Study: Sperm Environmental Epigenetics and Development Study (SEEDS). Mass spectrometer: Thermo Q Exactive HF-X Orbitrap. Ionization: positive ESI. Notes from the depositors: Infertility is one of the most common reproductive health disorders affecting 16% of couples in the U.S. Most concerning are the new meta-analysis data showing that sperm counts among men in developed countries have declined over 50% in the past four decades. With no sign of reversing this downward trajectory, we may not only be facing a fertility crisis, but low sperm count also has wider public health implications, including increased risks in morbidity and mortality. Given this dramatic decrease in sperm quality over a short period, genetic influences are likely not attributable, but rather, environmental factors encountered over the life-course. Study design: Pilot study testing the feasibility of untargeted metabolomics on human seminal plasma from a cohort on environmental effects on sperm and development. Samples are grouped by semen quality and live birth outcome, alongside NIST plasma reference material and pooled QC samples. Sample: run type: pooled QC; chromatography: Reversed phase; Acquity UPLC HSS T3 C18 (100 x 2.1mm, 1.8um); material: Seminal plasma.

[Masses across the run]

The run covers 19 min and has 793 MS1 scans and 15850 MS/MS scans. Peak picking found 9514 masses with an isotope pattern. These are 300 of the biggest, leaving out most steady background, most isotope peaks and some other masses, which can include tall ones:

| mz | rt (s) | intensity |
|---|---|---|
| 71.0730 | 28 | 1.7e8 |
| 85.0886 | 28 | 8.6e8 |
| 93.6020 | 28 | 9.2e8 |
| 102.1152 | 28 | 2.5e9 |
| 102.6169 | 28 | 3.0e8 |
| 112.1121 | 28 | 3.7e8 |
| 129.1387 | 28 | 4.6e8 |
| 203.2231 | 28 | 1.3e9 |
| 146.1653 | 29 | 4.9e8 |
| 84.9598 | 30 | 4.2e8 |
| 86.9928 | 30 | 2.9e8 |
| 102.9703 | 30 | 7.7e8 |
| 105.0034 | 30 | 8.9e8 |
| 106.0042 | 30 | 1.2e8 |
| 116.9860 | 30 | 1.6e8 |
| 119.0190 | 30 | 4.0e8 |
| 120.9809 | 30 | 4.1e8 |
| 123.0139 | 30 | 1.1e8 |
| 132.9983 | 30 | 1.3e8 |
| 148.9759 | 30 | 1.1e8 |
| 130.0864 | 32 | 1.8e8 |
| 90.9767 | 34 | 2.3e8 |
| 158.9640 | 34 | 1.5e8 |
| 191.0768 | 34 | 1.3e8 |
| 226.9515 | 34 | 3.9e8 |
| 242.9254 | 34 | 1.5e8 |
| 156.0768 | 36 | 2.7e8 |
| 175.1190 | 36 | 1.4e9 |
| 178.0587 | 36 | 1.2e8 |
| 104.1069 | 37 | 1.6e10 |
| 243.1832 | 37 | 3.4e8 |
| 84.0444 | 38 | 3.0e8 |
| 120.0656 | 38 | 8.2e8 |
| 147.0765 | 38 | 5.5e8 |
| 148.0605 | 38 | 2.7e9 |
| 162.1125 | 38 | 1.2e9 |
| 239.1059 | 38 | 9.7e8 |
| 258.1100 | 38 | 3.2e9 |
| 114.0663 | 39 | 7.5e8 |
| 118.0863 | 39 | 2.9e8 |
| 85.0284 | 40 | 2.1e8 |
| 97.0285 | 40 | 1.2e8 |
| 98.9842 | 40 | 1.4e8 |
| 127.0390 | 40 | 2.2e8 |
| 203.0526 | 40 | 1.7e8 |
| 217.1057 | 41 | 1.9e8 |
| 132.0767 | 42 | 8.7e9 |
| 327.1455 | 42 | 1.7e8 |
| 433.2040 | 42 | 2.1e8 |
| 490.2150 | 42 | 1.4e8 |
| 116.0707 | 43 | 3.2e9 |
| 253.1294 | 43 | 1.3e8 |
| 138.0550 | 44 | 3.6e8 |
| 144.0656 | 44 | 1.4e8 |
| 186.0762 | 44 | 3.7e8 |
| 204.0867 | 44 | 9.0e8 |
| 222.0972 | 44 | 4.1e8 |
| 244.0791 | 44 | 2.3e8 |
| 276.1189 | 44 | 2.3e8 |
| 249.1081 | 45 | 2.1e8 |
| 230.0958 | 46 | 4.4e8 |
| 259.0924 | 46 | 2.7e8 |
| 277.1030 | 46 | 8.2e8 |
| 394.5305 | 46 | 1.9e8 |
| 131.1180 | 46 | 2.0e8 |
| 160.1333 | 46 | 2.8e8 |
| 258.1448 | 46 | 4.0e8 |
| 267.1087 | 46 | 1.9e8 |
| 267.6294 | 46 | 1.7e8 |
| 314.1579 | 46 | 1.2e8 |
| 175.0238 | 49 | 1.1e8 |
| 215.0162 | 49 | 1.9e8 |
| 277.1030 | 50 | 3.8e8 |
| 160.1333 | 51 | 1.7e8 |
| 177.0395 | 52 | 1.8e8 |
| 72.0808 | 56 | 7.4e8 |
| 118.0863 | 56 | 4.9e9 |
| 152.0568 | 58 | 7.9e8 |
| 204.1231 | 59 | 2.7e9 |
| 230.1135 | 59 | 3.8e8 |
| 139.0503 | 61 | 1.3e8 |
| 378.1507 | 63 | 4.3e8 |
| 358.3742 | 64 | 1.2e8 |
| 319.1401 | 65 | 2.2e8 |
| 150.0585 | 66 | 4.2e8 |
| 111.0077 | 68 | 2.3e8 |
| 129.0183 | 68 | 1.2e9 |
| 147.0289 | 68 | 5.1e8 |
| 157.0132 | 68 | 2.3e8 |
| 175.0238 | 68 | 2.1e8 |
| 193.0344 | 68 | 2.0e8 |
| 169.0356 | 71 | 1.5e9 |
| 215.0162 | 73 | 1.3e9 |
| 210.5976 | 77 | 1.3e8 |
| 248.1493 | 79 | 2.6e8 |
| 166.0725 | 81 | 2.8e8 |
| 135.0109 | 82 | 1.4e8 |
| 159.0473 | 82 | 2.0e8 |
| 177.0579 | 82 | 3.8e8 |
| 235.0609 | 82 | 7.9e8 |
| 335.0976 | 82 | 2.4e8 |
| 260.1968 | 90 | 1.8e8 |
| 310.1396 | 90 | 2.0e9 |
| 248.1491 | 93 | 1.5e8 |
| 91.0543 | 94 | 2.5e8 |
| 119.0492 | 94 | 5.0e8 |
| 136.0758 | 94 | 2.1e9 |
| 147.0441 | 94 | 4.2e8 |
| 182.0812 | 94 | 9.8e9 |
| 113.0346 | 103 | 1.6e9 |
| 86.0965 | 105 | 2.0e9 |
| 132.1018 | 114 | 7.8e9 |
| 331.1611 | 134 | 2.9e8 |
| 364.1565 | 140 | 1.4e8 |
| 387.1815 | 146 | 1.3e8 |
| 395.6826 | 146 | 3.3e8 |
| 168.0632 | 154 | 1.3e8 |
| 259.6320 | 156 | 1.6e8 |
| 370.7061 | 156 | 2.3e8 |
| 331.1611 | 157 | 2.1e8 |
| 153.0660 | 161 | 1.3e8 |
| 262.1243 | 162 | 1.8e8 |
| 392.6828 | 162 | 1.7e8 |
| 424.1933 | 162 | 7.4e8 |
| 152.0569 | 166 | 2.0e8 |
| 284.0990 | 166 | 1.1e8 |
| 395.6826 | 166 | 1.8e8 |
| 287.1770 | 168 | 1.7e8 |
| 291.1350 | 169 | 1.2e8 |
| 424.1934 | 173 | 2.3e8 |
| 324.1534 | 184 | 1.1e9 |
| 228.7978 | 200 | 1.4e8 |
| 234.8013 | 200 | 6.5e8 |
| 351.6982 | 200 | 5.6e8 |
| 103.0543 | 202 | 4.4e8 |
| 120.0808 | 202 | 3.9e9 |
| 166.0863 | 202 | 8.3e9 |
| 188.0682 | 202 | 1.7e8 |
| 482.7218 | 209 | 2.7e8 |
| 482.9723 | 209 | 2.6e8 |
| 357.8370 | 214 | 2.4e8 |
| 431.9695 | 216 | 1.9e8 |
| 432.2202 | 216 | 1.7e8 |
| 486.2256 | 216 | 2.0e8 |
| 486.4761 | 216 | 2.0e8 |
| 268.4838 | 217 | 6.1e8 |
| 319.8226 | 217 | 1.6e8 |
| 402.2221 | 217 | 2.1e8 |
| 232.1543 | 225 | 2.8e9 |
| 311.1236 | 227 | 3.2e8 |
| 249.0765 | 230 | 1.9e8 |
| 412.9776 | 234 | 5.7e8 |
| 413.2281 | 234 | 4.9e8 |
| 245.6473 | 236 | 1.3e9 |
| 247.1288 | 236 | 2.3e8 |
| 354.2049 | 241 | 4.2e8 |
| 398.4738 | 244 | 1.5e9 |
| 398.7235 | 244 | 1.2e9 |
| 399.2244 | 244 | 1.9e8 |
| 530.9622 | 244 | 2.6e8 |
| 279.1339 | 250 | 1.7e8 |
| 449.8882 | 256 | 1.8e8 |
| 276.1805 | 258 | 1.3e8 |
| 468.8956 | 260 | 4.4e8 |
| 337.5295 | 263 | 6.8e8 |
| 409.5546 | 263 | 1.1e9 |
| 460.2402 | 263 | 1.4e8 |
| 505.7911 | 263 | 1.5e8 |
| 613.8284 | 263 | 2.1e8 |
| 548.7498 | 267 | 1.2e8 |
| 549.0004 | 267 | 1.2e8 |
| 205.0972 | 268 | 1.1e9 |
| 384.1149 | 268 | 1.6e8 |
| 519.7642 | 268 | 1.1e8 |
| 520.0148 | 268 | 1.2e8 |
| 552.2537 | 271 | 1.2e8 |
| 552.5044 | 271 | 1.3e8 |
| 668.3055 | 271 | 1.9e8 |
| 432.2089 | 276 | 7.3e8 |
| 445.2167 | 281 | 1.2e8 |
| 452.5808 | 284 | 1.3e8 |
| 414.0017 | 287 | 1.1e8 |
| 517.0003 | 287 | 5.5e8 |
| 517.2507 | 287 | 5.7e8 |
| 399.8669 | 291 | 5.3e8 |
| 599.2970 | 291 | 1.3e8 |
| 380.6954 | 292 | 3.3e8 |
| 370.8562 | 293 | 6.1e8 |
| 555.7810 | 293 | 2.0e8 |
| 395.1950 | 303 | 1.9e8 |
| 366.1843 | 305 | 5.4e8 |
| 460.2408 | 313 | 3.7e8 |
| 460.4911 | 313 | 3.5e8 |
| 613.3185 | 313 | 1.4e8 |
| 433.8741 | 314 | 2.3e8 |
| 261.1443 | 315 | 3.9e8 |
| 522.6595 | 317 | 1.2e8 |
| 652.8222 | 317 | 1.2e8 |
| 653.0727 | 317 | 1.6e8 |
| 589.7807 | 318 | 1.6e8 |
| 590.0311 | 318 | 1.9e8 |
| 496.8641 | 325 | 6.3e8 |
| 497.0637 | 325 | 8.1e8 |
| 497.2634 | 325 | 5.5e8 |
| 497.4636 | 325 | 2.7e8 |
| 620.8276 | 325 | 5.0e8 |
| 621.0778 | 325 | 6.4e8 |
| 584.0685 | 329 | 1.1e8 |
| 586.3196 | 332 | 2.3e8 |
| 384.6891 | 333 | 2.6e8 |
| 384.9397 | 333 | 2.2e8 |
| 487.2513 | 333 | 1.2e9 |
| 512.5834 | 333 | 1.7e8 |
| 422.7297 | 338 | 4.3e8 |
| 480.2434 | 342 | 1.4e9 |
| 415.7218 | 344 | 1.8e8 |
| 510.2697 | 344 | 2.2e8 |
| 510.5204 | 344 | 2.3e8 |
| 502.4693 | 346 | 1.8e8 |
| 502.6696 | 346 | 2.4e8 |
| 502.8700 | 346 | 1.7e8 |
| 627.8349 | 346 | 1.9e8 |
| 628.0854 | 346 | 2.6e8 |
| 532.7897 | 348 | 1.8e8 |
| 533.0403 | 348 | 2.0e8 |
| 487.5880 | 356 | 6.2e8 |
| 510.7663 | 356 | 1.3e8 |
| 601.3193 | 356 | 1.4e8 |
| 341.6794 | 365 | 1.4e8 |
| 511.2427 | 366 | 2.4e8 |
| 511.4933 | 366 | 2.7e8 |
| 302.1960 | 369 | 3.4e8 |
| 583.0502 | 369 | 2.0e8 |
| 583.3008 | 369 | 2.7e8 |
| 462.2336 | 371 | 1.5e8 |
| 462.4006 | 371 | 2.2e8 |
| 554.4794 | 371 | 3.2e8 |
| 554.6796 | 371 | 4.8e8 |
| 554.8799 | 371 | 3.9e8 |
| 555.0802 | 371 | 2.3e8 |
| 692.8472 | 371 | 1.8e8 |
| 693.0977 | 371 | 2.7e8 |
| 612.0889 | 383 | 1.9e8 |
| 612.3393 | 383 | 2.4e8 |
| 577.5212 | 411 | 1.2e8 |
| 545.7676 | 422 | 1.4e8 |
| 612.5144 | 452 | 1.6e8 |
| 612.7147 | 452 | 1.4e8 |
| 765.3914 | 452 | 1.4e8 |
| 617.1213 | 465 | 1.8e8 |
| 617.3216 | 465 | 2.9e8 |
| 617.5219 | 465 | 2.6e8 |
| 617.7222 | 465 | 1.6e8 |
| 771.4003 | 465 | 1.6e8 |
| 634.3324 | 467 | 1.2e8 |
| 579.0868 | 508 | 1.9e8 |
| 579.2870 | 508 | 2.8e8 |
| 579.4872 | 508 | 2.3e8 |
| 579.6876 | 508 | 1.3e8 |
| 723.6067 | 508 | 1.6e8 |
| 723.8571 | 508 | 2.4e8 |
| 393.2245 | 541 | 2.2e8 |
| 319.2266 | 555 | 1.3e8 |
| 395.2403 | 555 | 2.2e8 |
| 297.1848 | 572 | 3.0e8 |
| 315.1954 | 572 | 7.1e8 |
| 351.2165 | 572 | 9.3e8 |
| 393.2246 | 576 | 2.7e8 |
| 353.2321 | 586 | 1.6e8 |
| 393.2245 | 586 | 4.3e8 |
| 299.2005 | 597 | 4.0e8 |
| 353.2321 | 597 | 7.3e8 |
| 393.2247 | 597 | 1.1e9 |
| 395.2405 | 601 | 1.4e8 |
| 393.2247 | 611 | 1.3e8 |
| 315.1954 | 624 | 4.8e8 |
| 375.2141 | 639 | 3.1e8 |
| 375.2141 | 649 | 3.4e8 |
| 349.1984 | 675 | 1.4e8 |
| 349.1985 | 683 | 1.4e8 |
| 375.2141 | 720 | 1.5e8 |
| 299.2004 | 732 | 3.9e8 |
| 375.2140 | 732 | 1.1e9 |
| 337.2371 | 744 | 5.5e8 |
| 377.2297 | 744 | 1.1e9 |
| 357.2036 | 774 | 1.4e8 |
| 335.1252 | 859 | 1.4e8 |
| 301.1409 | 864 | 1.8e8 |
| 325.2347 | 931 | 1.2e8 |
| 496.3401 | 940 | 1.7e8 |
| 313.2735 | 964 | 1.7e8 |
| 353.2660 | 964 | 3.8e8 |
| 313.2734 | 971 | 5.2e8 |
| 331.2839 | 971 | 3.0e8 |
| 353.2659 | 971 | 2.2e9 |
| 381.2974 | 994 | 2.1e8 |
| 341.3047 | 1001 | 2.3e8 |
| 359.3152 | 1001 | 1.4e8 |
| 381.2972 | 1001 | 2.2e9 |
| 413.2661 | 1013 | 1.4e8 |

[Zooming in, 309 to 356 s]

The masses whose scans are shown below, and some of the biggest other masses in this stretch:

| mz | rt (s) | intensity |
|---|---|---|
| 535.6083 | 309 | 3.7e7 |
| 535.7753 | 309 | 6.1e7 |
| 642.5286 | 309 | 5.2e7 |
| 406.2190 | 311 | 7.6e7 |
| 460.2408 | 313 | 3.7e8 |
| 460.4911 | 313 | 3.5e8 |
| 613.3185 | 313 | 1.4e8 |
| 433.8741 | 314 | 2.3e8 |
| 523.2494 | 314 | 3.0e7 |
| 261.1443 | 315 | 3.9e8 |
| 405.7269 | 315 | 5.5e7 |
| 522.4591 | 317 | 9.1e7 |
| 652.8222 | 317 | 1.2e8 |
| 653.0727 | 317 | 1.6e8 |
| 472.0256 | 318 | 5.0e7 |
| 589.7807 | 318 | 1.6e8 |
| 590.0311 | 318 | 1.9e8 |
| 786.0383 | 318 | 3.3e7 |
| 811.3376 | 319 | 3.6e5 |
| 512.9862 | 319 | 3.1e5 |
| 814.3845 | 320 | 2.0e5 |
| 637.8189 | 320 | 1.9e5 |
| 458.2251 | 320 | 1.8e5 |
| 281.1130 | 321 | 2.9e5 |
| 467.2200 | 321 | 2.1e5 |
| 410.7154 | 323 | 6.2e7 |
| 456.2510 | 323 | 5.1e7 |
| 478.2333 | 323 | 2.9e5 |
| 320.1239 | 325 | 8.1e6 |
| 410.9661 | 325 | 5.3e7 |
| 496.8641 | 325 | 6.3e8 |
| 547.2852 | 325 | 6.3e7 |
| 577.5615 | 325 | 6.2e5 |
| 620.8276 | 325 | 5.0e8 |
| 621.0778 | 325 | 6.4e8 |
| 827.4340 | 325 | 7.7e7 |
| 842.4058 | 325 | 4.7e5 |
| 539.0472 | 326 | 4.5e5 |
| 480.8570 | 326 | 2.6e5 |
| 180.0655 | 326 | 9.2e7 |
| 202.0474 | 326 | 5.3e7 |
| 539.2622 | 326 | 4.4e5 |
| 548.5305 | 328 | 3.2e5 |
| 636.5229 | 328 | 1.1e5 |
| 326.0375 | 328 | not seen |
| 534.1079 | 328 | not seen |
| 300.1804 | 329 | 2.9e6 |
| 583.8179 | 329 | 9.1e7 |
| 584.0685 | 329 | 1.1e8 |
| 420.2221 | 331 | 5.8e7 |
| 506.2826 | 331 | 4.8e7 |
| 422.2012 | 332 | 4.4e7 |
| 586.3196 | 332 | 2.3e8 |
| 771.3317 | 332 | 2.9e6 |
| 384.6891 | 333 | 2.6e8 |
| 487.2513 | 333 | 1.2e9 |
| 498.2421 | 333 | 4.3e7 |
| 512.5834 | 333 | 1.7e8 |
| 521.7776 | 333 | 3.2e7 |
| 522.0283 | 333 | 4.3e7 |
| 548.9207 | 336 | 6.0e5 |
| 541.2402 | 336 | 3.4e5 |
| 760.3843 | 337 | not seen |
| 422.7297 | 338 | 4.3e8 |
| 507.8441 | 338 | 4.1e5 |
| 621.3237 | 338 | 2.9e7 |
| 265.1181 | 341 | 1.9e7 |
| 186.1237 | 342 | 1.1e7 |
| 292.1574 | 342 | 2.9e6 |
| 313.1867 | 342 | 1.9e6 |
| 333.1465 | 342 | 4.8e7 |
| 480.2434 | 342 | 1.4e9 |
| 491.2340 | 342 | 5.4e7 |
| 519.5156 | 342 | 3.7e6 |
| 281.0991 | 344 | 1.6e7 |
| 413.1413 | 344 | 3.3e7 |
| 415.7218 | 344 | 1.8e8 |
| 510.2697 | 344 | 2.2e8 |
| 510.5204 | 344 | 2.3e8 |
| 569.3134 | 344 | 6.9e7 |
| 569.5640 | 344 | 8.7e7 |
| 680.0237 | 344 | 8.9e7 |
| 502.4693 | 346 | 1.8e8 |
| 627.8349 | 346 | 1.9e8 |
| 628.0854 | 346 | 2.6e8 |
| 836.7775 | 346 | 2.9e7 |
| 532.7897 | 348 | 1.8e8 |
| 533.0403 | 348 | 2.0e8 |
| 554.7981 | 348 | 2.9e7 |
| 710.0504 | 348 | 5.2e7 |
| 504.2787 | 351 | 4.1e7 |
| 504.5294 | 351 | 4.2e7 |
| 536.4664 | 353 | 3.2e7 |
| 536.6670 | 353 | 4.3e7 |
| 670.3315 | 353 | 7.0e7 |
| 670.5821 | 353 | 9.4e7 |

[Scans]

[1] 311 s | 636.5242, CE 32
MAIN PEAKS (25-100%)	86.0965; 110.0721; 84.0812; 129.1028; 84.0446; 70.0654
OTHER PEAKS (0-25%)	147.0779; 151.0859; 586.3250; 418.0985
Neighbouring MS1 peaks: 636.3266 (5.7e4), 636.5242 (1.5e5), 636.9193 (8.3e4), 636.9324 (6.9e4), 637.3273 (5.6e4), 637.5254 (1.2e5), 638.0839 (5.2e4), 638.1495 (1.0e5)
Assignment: Low-mass fragments fit 129.1028 C6H13N2O+, 86.0965 C5H12N+, 84.0812 C5H10N+, 84.0446 C4H6NO+, 70.0654 C4H8N+. Possible markers: 86.0965 (leucine or isoleucine immonium), 84.0812 (lysine or pipecolate immonium), 84.0446 (glutamate or glutamine fragment). The spectrum may be mixed.

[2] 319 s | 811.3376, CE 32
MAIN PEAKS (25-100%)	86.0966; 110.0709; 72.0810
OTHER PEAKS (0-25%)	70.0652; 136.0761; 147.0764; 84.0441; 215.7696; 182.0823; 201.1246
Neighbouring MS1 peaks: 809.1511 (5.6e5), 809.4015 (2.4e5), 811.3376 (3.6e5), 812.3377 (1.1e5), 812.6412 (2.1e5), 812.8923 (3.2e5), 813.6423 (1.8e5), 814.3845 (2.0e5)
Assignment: Low-mass fragments fit 136.0761 C8H10NO+, 110.0709 C5H8N3+, 86.0966 C5H12N+, 72.0810 C4H10N+, 70.0652 C4H8N+. Possible markers: 136.0761 (tyrosine immonium), 110.0709 (histidine immonium), 86.0966 (leucine or isoleucine immonium).

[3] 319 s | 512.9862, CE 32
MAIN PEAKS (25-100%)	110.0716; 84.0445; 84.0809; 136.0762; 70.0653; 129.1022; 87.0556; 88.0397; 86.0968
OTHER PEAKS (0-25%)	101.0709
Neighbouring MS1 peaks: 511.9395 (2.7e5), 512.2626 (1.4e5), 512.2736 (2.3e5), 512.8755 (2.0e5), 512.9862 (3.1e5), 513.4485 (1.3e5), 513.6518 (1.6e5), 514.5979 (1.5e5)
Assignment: Low-mass fragments fit 136.0762 C8H10NO+, 110.0716 C5H8N3+, 84.0809 C5H10N+, 84.0445 C4H6NO+, 70.0653 C4H8N+. Possible markers: 136.0762 (tyrosine immonium), 110.0716 (histidine immonium), 84.0809 (lysine or pipecolate immonium). The spectrum may be mixed.

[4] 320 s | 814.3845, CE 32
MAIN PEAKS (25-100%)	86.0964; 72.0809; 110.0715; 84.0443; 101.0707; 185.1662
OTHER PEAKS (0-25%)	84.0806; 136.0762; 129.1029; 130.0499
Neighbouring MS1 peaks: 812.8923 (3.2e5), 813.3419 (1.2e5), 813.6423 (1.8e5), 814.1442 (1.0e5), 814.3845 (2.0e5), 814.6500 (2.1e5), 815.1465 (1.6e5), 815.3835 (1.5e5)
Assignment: Low-mass fragments fit 110.0715 C5H8N3+, 101.0707 C4H9N2O+, 86.0964 C5H12N+, 84.0443 C4H6NO+, 72.0809 C4H10N+. Possible markers: 110.0715 (histidine immonium), 86.0964 (leucine or isoleucine immonium), 84.0443 (glutamate or glutamine fragment). The spectrum may be mixed.

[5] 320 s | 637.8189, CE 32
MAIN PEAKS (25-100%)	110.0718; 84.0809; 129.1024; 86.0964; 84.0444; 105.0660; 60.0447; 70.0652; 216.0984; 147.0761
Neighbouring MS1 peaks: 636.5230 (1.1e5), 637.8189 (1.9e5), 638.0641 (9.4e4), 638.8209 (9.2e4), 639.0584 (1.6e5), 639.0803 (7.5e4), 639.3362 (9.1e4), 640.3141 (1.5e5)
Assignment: Low-mass fragments fit 129.1024 C6H13N2O+, 110.0718 C5H8N3+, 86.0964 C5H12N+, 84.0809 C5H10N+, 84.0444 C4H6NO+. Possible markers: 110.0718 (histidine immonium), 86.0964 (leucine or isoleucine immonium), 84.0809 (lysine or pipecolate immonium).

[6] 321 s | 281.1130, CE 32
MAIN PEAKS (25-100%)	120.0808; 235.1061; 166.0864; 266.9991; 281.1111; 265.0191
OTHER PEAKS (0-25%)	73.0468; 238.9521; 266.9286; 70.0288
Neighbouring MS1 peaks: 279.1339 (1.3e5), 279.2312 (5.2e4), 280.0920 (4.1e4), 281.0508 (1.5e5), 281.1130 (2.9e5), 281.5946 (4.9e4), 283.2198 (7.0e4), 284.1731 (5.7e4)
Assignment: Composition C13H17N2O5+; not identified further. A better scan would help confirm this.

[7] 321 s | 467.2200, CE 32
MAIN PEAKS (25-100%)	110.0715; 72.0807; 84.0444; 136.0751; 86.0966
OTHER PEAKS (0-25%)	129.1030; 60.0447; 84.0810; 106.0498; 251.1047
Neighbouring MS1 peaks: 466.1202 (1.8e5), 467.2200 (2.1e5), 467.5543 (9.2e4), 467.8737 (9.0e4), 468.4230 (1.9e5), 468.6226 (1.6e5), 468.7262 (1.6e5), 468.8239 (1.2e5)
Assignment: Low-mass fragments fit 110.0715 C5H8N3+, 86.0966 C5H12N+, 84.0444 C4H6NO+, 72.0807 C4H10N+, 60.0447 C2H6NO+. Possible markers: 110.0715 (histidine immonium), 86.0966 (leucine or isoleucine immonium), 84.0444 (glutamate or glutamine fragment). The spectrum may be mixed.

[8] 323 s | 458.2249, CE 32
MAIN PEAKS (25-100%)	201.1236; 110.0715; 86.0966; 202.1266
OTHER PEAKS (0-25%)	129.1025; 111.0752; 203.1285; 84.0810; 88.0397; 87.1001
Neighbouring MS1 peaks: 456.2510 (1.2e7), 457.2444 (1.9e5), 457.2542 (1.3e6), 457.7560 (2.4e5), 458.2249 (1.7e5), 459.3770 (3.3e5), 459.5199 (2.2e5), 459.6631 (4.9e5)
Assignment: Low-mass fragments fit 129.1025 C6H13N2O+, 110.0715 C5H8N3+, 88.0397 C3H6NO2+, 86.0966 C5H12N+, 84.0810 C5H10N+. Possible markers: 110.0715 (histidine immonium), 86.0966 (leucine or isoleucine immonium), 84.0810 (lysine or pipecolate immonium). The spectrum may be mixed.

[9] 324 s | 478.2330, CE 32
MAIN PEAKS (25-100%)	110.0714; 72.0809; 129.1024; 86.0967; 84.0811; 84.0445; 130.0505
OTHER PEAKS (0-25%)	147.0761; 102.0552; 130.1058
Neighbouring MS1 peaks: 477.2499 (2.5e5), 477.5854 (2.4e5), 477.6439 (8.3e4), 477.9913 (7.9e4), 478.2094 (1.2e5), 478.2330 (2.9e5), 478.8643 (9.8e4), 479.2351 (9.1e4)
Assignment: Ion formula probably C19H36N5O7S+. The call may need more than this one scan. The spectrum may be mixed.

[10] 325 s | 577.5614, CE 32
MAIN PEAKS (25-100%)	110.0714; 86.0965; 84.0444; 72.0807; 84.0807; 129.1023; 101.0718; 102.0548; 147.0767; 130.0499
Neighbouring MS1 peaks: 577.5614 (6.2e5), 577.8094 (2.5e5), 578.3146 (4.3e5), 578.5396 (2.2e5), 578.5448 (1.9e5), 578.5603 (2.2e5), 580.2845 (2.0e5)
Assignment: Low-mass fragments fit 110.0714 C5H8N3+, 86.0965 C5H12N+, 84.0807 C5H10N+, 84.0444 C4H6NO+, 72.0807 C4H10N+. Possible markers: 110.0714 (histidine immonium), 86.0965 (leucine or isoleucine immonium), 84.0807 (lysine or pipecolate immonium).

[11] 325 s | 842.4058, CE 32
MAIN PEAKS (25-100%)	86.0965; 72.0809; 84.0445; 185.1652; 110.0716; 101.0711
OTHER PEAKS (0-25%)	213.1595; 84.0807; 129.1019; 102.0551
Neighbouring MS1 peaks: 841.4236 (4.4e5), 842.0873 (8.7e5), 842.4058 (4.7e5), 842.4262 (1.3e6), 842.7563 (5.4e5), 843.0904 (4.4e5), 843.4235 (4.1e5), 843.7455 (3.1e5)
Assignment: Low-mass fragments fit 110.0716 C5H8N3+, 101.0711 C4H9N2O+, 86.0965 C5H12N+, 84.0445 C4H6NO+, 72.0809 C4H10N+. Possible markers: 110.0716 (histidine immonium), 86.0965 (leucine or isoleucine immonium), 84.0445 (glutamate or glutamine fragment). The spectrum may be mixed.

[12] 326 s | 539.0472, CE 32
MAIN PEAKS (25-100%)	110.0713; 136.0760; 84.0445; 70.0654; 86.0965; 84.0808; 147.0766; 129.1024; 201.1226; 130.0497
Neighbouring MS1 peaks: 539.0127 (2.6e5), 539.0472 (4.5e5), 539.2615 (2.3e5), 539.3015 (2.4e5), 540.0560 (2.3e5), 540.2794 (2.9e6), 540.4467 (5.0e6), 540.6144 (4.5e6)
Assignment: Low-mass fragments fit 136.0760 C8H10NO+, 110.0713 C5H8N3+, 86.0965 C5H12N+, 84.0445 C4H6NO+, 70.0654 C4H8N+. Possible markers: 136.0760 (tyrosine immonium), 110.0713 (histidine immonium), 86.0965 (leucine or isoleucine immonium). The spectrum may be mixed.

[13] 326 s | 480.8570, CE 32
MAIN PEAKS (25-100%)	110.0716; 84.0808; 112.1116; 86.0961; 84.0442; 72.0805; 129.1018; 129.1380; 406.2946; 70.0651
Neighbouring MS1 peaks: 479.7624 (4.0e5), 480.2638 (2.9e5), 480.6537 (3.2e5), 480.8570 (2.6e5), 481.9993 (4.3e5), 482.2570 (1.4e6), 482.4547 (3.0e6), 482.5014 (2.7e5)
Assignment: Low-mass fragments fit 112.1116 C7H14N+, 110.0716 C5H8N3+, 86.0961 C5H12N+, 84.0808 C5H10N+, 84.0442 C4H6NO+. Possible markers: 110.0716 (histidine immonium), 86.0961 (leucine or isoleucine immonium), 84.0808 (lysine or pipecolate immonium). The spectrum may be mixed.

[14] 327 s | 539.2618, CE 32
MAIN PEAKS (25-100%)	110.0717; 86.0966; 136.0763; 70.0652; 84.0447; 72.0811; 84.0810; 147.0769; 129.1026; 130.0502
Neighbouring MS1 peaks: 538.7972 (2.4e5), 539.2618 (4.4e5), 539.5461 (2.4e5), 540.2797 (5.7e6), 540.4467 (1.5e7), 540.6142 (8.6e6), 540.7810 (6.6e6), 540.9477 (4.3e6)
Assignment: Low-mass fragments fit 136.0763 C8H10NO+, 110.0717 C5H8N3+, 86.0966 C5H12N+, 84.0447 C4H6NO+, 70.0652 C4H8N+. Possible markers: 136.0763 (tyrosine immonium), 110.0717 (histidine immonium), 86.0966 (leucine or isoleucine immonium). Tentative formulas, best first: C27H35N6O6+ 0.10. The spectrum may be mixed.

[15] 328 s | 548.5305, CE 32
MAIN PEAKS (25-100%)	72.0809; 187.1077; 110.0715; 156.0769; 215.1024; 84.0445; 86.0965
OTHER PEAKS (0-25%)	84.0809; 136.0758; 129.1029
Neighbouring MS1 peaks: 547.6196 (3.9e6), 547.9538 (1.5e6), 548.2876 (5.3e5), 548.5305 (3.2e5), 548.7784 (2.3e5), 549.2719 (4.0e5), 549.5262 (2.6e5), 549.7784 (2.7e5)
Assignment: Low-mass fragments fit 156.0769 C6H10N3O2+, 110.0715 C5H8N3+, 86.0965 C5H12N+, 84.0445 C4H6NO+, 72.0809 C4H10N+. Possible markers: 110.0715 (histidine immonium), 86.0965 (leucine or isoleucine immonium), 84.0445 (glutamate or glutamine fragment). The spectrum may be mixed.

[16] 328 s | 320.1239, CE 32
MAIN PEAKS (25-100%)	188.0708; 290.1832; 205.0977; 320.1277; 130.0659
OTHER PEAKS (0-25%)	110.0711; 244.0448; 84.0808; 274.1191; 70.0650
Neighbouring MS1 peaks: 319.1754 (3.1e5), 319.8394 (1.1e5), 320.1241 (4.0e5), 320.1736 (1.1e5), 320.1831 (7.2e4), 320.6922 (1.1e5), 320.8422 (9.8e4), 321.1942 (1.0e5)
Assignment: Fragments: 205.0977 C11H13N2O2+, 188.0708 C11H10NO2+. Tentatively aspartyltryptophan, NC(CC(=O)O)C(=O)NC(Cc1c[nH]c2ccccc12)C(=O)O or a related isomer (C15H17N3O5, [M+H]+). Likely class: Carboxylic acids and derivatives. The spectrum may be mixed.
Chance of each structure for C15H17N3O5 [M+H]+: aspartyltryptophan, NC(CC(=O)O)C(=O)NC(Cc1c[nH]c2ccccc12)C(=O)O, p=41% | not listed, p=59%

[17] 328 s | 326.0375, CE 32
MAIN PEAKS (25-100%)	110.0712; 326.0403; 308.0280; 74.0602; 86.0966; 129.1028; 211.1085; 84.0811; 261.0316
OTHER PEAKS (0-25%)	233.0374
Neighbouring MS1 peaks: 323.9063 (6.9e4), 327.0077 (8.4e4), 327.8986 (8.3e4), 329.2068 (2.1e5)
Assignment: Neutral losses: H2O to 308.0280. Tentative formulas, best first: C11H12N5O3S2+ 0.62. Top candidate: [M+H]+ of C11H11N5O3S2. Under C11H12N5O3S2+: fragments: 308.0280 C11H10N5O2S2+, 110.0712 C5H8N3+, 74.0602 C3H8NO+.

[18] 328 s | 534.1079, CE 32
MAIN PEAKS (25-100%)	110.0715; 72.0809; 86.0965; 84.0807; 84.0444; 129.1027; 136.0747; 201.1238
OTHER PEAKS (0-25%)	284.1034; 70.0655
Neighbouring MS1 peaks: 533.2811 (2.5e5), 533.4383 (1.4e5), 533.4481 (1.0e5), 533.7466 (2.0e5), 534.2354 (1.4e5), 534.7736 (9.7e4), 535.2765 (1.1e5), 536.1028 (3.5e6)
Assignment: Low-mass fragments fit 110.0715 C5H8N3+, 86.0965 C5H12N+, 84.0807 C5H10N+, 84.0444 C4H6NO+, 72.0809 C4H10N+. Possible markers: 110.0715 (histidine immonium), 86.0965 (leucine or isoleucine immonium), 84.0807 (lysine or pipecolate immonium). Tentative formulas, best first: C25H20N5O7S+ 0.12.

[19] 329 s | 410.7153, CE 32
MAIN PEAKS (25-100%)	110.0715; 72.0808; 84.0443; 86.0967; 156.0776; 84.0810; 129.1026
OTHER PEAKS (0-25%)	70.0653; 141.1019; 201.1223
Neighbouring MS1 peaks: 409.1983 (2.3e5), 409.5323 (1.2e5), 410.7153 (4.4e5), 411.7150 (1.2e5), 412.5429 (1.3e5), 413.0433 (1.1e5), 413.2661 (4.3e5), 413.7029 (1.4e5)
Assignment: Low-mass fragments fit 110.0715 C5H8N3+, 86.0967 C5H12N+, 84.0810 C5H10N+, 84.0443 C4H6NO+, 72.0808 C4H10N+. Possible markers: 110.0715 (histidine immonium), 86.0967 (leucine or isoleucine immonium), 84.0810 (lysine or pipecolate immonium).

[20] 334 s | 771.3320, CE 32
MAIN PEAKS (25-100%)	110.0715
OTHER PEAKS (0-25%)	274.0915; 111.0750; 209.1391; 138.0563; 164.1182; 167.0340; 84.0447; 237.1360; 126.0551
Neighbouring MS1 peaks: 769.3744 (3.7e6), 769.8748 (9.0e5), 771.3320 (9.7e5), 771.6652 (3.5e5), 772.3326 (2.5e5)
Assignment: Low-mass fragments fit 164.1182 C9H14N3+, 126.0551 C6H8NO2+, 110.0715 C5H8N3+, 84.0447 C4H6NO+. Possible markers: 110.0715 (histidine immonium).

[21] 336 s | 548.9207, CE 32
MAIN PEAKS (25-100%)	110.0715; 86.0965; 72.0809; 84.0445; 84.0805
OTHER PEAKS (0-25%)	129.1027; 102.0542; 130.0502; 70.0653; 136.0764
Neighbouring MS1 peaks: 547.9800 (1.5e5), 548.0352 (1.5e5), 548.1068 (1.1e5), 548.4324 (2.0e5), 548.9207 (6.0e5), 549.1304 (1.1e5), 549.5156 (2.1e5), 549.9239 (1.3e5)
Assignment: Low-mass fragments fit 110.0715 C5H8N3+, 86.0965 C5H12N+, 84.0805 C5H10N+, 84.0445 C4H6NO+, 72.0809 C4H10N+. Possible markers: 110.0715 (histidine immonium), 86.0965 (leucine or isoleucine immonium), 84.0805 (lysine or pipecolate immonium).

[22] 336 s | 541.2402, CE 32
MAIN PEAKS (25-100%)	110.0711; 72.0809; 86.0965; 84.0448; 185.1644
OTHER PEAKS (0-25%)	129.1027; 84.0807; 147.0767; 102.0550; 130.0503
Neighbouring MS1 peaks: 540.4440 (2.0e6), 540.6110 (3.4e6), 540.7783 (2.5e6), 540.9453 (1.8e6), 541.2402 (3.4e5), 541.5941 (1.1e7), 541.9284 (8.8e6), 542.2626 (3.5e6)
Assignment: Low-mass fragments fit 129.1027 C6H13N2O+, 110.0711 C5H8N3+, 86.0965 C5H12N+, 84.0448 C4H6NO+, 72.0809 C4H10N+. Possible markers: 110.0711 (histidine immonium), 86.0965 (leucine or isoleucine immonium), 84.0448 (glutamate or glutamine fragment). Tentative formulas, best first: C26H33N6O7+ 0.17. The spectrum may be mixed.

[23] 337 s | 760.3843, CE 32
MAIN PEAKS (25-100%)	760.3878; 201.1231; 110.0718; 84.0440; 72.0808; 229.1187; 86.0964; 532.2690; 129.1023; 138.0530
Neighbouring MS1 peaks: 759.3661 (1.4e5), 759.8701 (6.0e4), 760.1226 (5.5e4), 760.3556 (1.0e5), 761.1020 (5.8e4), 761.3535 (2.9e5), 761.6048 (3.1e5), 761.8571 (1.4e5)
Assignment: C31H54N9O13+; most likely C31H53N9O13 as [M+H]+. No structure assigned. A better scan would help confirm this.

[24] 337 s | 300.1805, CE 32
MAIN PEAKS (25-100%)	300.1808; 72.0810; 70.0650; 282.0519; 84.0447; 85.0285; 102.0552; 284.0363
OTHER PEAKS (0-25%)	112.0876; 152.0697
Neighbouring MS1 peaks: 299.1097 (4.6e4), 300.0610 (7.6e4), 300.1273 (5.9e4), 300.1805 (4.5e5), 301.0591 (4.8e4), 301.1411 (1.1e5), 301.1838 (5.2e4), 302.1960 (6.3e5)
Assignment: Composition C15H26NO5+; not identified further. A better scan would help confirm this.

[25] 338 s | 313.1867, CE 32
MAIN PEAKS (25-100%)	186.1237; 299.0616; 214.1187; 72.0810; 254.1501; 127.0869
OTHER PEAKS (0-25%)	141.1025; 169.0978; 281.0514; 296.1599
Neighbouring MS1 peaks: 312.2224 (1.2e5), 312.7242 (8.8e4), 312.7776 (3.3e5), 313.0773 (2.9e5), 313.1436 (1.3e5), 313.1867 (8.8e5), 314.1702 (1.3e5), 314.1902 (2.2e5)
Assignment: Low-mass fragments fit 169.0978 C8H13N2O2+, 141.1025 C7H13N2O+, 127.0869 C6H11N2O+, 72.0810 C4H10N+. The spectrum may be mixed.

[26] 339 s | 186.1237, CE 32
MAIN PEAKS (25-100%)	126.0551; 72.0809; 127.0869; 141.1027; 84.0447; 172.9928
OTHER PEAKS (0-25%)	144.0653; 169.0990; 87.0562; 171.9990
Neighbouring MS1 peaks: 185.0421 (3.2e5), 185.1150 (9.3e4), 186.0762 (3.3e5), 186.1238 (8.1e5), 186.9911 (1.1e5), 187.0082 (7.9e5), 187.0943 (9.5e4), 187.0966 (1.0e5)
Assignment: Neutral losses: CH3NO to 141.1027. Ion formula probably C8H16N3O2+. A better scan would help confirm this.
Chance of each structure for C8H17N3O3 [M+H-H2O]+: 2-amino-N-(2-hydroxy-2-methylpropyl)butanediamide, CC(C)(O)CNC(=O)C(N)CC(N)=O, p=10% | not listed, p=90%

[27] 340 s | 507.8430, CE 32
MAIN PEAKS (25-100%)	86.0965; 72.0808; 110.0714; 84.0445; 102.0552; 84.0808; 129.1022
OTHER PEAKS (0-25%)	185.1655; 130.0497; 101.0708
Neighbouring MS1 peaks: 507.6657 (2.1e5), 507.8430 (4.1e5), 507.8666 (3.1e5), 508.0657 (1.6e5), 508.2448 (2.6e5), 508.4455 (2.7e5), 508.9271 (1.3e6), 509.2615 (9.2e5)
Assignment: Low-mass fragments fit 110.0714 C5H8N3+, 102.0552 C4H8NO2+, 86.0965 C5H12N+, 84.0445 C4H6NO+, 72.0808 C4H10N+. Possible markers: 110.0714 (histidine immonium), 86.0965 (leucine or isoleucine immonium), 84.0445 (glutamate or glutamine fragment). The spectrum may be mixed.

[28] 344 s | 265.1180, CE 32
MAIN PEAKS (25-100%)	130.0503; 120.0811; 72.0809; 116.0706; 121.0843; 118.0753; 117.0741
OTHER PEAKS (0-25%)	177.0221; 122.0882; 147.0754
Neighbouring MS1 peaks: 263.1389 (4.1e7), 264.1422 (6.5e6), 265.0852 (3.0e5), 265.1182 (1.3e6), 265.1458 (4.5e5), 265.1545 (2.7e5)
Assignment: Peaks explained: 130.0503 C5H8NO3+, 120.0811 C8H10N+, 72.0809 C4H10N+. Tentatively Phenylacetylglutamine, NC(=O)CCC(NC(=O)Cc1ccccc1)C(=O)O or a related isomer (C13H16N2O4, [M+H]+). Likely class: Carboxylic acids and derivatives.
Chance of each structure for C13H16N2O4 [M+H]+: Phenylacetylglutamine, NC(=O)CCC(NC(=O)Cc1ccccc1)C(=O)O, p=47% | not listed, p=53%

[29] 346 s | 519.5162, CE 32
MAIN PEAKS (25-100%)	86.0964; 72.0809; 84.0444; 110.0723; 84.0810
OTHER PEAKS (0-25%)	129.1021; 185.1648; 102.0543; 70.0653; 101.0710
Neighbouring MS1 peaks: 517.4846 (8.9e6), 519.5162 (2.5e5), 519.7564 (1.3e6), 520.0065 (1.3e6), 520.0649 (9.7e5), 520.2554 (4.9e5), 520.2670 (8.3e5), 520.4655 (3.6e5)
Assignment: Low-mass fragments fit 129.1021 C6H13N2O+, 86.0964 C5H12N+, 84.0810 C5H10N+, 84.0444 C4H6NO+, 72.0809 C4H10N+. Possible markers: 86.0964 (leucine or isoleucine immonium), 84.0810 (lysine or pipecolate immonium), 84.0444 (glutamate or glutamine fragment). The spectrum may be mixed.

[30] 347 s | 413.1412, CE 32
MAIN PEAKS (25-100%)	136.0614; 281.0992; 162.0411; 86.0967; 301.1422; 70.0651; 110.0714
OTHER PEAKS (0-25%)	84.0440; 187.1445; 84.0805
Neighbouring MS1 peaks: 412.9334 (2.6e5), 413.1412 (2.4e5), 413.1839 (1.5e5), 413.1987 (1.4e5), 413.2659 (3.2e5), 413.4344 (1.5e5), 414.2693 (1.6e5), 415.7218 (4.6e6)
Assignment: Neutral losses: C5H8O4 to 281.0992. Fragments: 162.0411 C6H4N5O+, 110.0714 C5H8N3+, 86.0967 C5H12N+, 70.0651 C4H8N+. [M+H]+ of C15H20N6O8; best candidate, uncertain: N6-Threonylcarbamoyladenosine, CC(O)C(NC(=O)Nc1ncnc2c1ncn2C1OC(CO)C(O)C1O)C(=O)O. The spectrum may be mixed.
Chance of each structure for C15H20N6O8 [M+H]+: N6-Threonylcarbamoyladenosine, CC(O)C(NC(=O)Nc1ncnc2c1ncn2C1OC(CO)C(O)C1O)C(=O)O, p=70% | not listed, p=30%

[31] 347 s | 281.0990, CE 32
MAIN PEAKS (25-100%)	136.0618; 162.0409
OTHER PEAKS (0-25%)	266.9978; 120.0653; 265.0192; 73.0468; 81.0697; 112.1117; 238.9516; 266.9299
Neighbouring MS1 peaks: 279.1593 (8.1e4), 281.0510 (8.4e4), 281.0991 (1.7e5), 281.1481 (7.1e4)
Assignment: Assigned ions: 162.0409 C6H4N5O+, 136.0618 C5H6N5+. [M+H]+ of C10H12N6O4; best candidate, uncertain: 3-hydroxy-2-(7H-purin-6-ylcarbamoylamino)butanoic acid, CC(O)C(NC(=O)Nc1ncnc2nc[nH]c12)C(=O)O.
Chance of each structure for C10H12N6O4 [M+H]+: 3-hydroxy-2-(7H-purin-6-ylcarbamoylamino)butanoic acid, CC(O)C(NC(=O)Nc1ncnc2nc[nH]c12)C(=O)O, p=64% | not listed, p=36%

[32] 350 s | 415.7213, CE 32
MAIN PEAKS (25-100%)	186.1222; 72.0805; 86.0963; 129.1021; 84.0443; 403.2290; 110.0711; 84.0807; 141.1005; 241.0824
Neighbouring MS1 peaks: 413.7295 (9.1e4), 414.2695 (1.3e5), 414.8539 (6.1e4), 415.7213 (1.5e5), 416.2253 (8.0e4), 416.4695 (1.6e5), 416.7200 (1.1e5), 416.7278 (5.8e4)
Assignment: Low-mass fragments fit 129.1021 C6H13N2O+, 110.0711 C5H8N3+, 86.0963 C5H12N+, 84.0443 C4H6NO+, 72.0805 C4H10N+. Possible markers: 110.0711 (histidine immonium), 86.0963 (leucine or isoleucine immonium), 84.0443 (glutamate or glutamine fragment). The spectrum may be mixed.

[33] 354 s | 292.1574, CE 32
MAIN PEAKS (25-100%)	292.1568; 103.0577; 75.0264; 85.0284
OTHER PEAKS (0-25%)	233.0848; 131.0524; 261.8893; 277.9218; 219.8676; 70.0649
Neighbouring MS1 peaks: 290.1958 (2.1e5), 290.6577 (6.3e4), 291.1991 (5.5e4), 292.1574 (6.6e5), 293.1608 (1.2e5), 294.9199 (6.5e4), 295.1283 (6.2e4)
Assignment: Neutral losses: C3H9N to 233.0848. Fragments: 233.0848 C10H17O4S+, 131.0524 C6H11OS+, 103.0577 C5H11S+, 85.0284 C4H5O2+, 75.0264 C3H7S+, 70.0649 C4H8N+. Ion formula probably C13H26NO4S+.

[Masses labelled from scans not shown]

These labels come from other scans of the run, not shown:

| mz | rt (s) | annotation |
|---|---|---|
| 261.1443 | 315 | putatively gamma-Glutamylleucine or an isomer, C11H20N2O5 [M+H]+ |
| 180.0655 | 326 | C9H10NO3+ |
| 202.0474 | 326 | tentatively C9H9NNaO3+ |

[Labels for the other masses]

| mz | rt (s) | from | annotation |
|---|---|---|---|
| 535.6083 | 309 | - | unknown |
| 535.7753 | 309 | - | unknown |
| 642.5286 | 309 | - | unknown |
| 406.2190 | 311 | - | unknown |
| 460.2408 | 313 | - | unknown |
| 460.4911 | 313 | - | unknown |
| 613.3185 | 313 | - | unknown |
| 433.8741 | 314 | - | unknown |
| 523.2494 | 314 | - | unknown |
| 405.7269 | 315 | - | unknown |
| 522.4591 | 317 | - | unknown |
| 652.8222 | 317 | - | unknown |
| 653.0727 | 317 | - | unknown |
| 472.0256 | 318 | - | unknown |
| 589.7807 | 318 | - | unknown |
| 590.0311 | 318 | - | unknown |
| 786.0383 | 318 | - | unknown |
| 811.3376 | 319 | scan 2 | unknown |
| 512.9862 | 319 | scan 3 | unknown |
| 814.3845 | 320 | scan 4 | unknown |
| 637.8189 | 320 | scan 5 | unknown |
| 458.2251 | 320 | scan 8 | unknown |
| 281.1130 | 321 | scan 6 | probably C13H17N2O5+ |
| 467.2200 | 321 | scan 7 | unknown |
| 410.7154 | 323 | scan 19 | unknown |
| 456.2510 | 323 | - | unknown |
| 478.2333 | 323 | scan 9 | tentatively C19H36N5O7S+ (the spectrum may be mixed) |
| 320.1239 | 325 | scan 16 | tentatively aspartyltryptophan or an isomer, C15H17N3O5 [M+H]+ (the spectrum may be mixed) |
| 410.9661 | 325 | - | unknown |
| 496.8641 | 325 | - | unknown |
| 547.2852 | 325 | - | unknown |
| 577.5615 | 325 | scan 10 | unknown |
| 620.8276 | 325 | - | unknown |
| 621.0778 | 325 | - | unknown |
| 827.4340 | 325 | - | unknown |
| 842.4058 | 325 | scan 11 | unknown |
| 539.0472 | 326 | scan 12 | unknown |
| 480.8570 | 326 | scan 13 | unknown |
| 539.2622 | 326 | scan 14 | unknown |
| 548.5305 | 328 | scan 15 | unknown |
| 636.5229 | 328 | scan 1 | unknown |
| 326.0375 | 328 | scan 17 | unknown |
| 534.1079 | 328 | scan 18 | unknown |
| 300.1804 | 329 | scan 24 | probably C15H26NO5+ |
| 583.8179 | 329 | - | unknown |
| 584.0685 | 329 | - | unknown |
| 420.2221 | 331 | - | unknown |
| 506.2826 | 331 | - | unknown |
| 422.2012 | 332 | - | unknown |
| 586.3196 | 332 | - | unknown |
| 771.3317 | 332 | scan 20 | unknown |
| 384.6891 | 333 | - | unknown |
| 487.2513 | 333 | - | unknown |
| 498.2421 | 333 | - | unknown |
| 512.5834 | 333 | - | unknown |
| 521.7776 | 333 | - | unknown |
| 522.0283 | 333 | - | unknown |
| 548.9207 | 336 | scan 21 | unknown |
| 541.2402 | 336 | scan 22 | unknown |
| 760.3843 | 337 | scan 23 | probably C31H53N9O13 [M+H]+ (not in the survey scan, so doubtful) |
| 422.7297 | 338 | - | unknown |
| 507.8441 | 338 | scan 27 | unknown |
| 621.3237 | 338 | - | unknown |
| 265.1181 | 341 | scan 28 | tentatively Phenylacetylglutamine or an isomer, C13H16N2O4 [M+H]+ |
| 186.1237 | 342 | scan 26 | tentatively C8H16N3O2+ |
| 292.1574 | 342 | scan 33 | tentatively C13H26NO4S+ |
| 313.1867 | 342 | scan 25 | unknown |
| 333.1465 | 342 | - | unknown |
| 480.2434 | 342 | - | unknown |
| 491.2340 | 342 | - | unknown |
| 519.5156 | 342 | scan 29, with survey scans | probably an isotope peak of 519.0143 |
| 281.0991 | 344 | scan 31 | tentatively 3-hydroxy-2-(7H-purin-6-ylcarbamoylamino)butanoic acid, C10H12N6O4 [M+H]+ |
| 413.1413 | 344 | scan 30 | tentatively N6-Threonylcarbamoyladenosine, C15H20N6O8 [M+H]+ (the spectrum may be mixed) |
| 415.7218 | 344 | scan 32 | unknown |
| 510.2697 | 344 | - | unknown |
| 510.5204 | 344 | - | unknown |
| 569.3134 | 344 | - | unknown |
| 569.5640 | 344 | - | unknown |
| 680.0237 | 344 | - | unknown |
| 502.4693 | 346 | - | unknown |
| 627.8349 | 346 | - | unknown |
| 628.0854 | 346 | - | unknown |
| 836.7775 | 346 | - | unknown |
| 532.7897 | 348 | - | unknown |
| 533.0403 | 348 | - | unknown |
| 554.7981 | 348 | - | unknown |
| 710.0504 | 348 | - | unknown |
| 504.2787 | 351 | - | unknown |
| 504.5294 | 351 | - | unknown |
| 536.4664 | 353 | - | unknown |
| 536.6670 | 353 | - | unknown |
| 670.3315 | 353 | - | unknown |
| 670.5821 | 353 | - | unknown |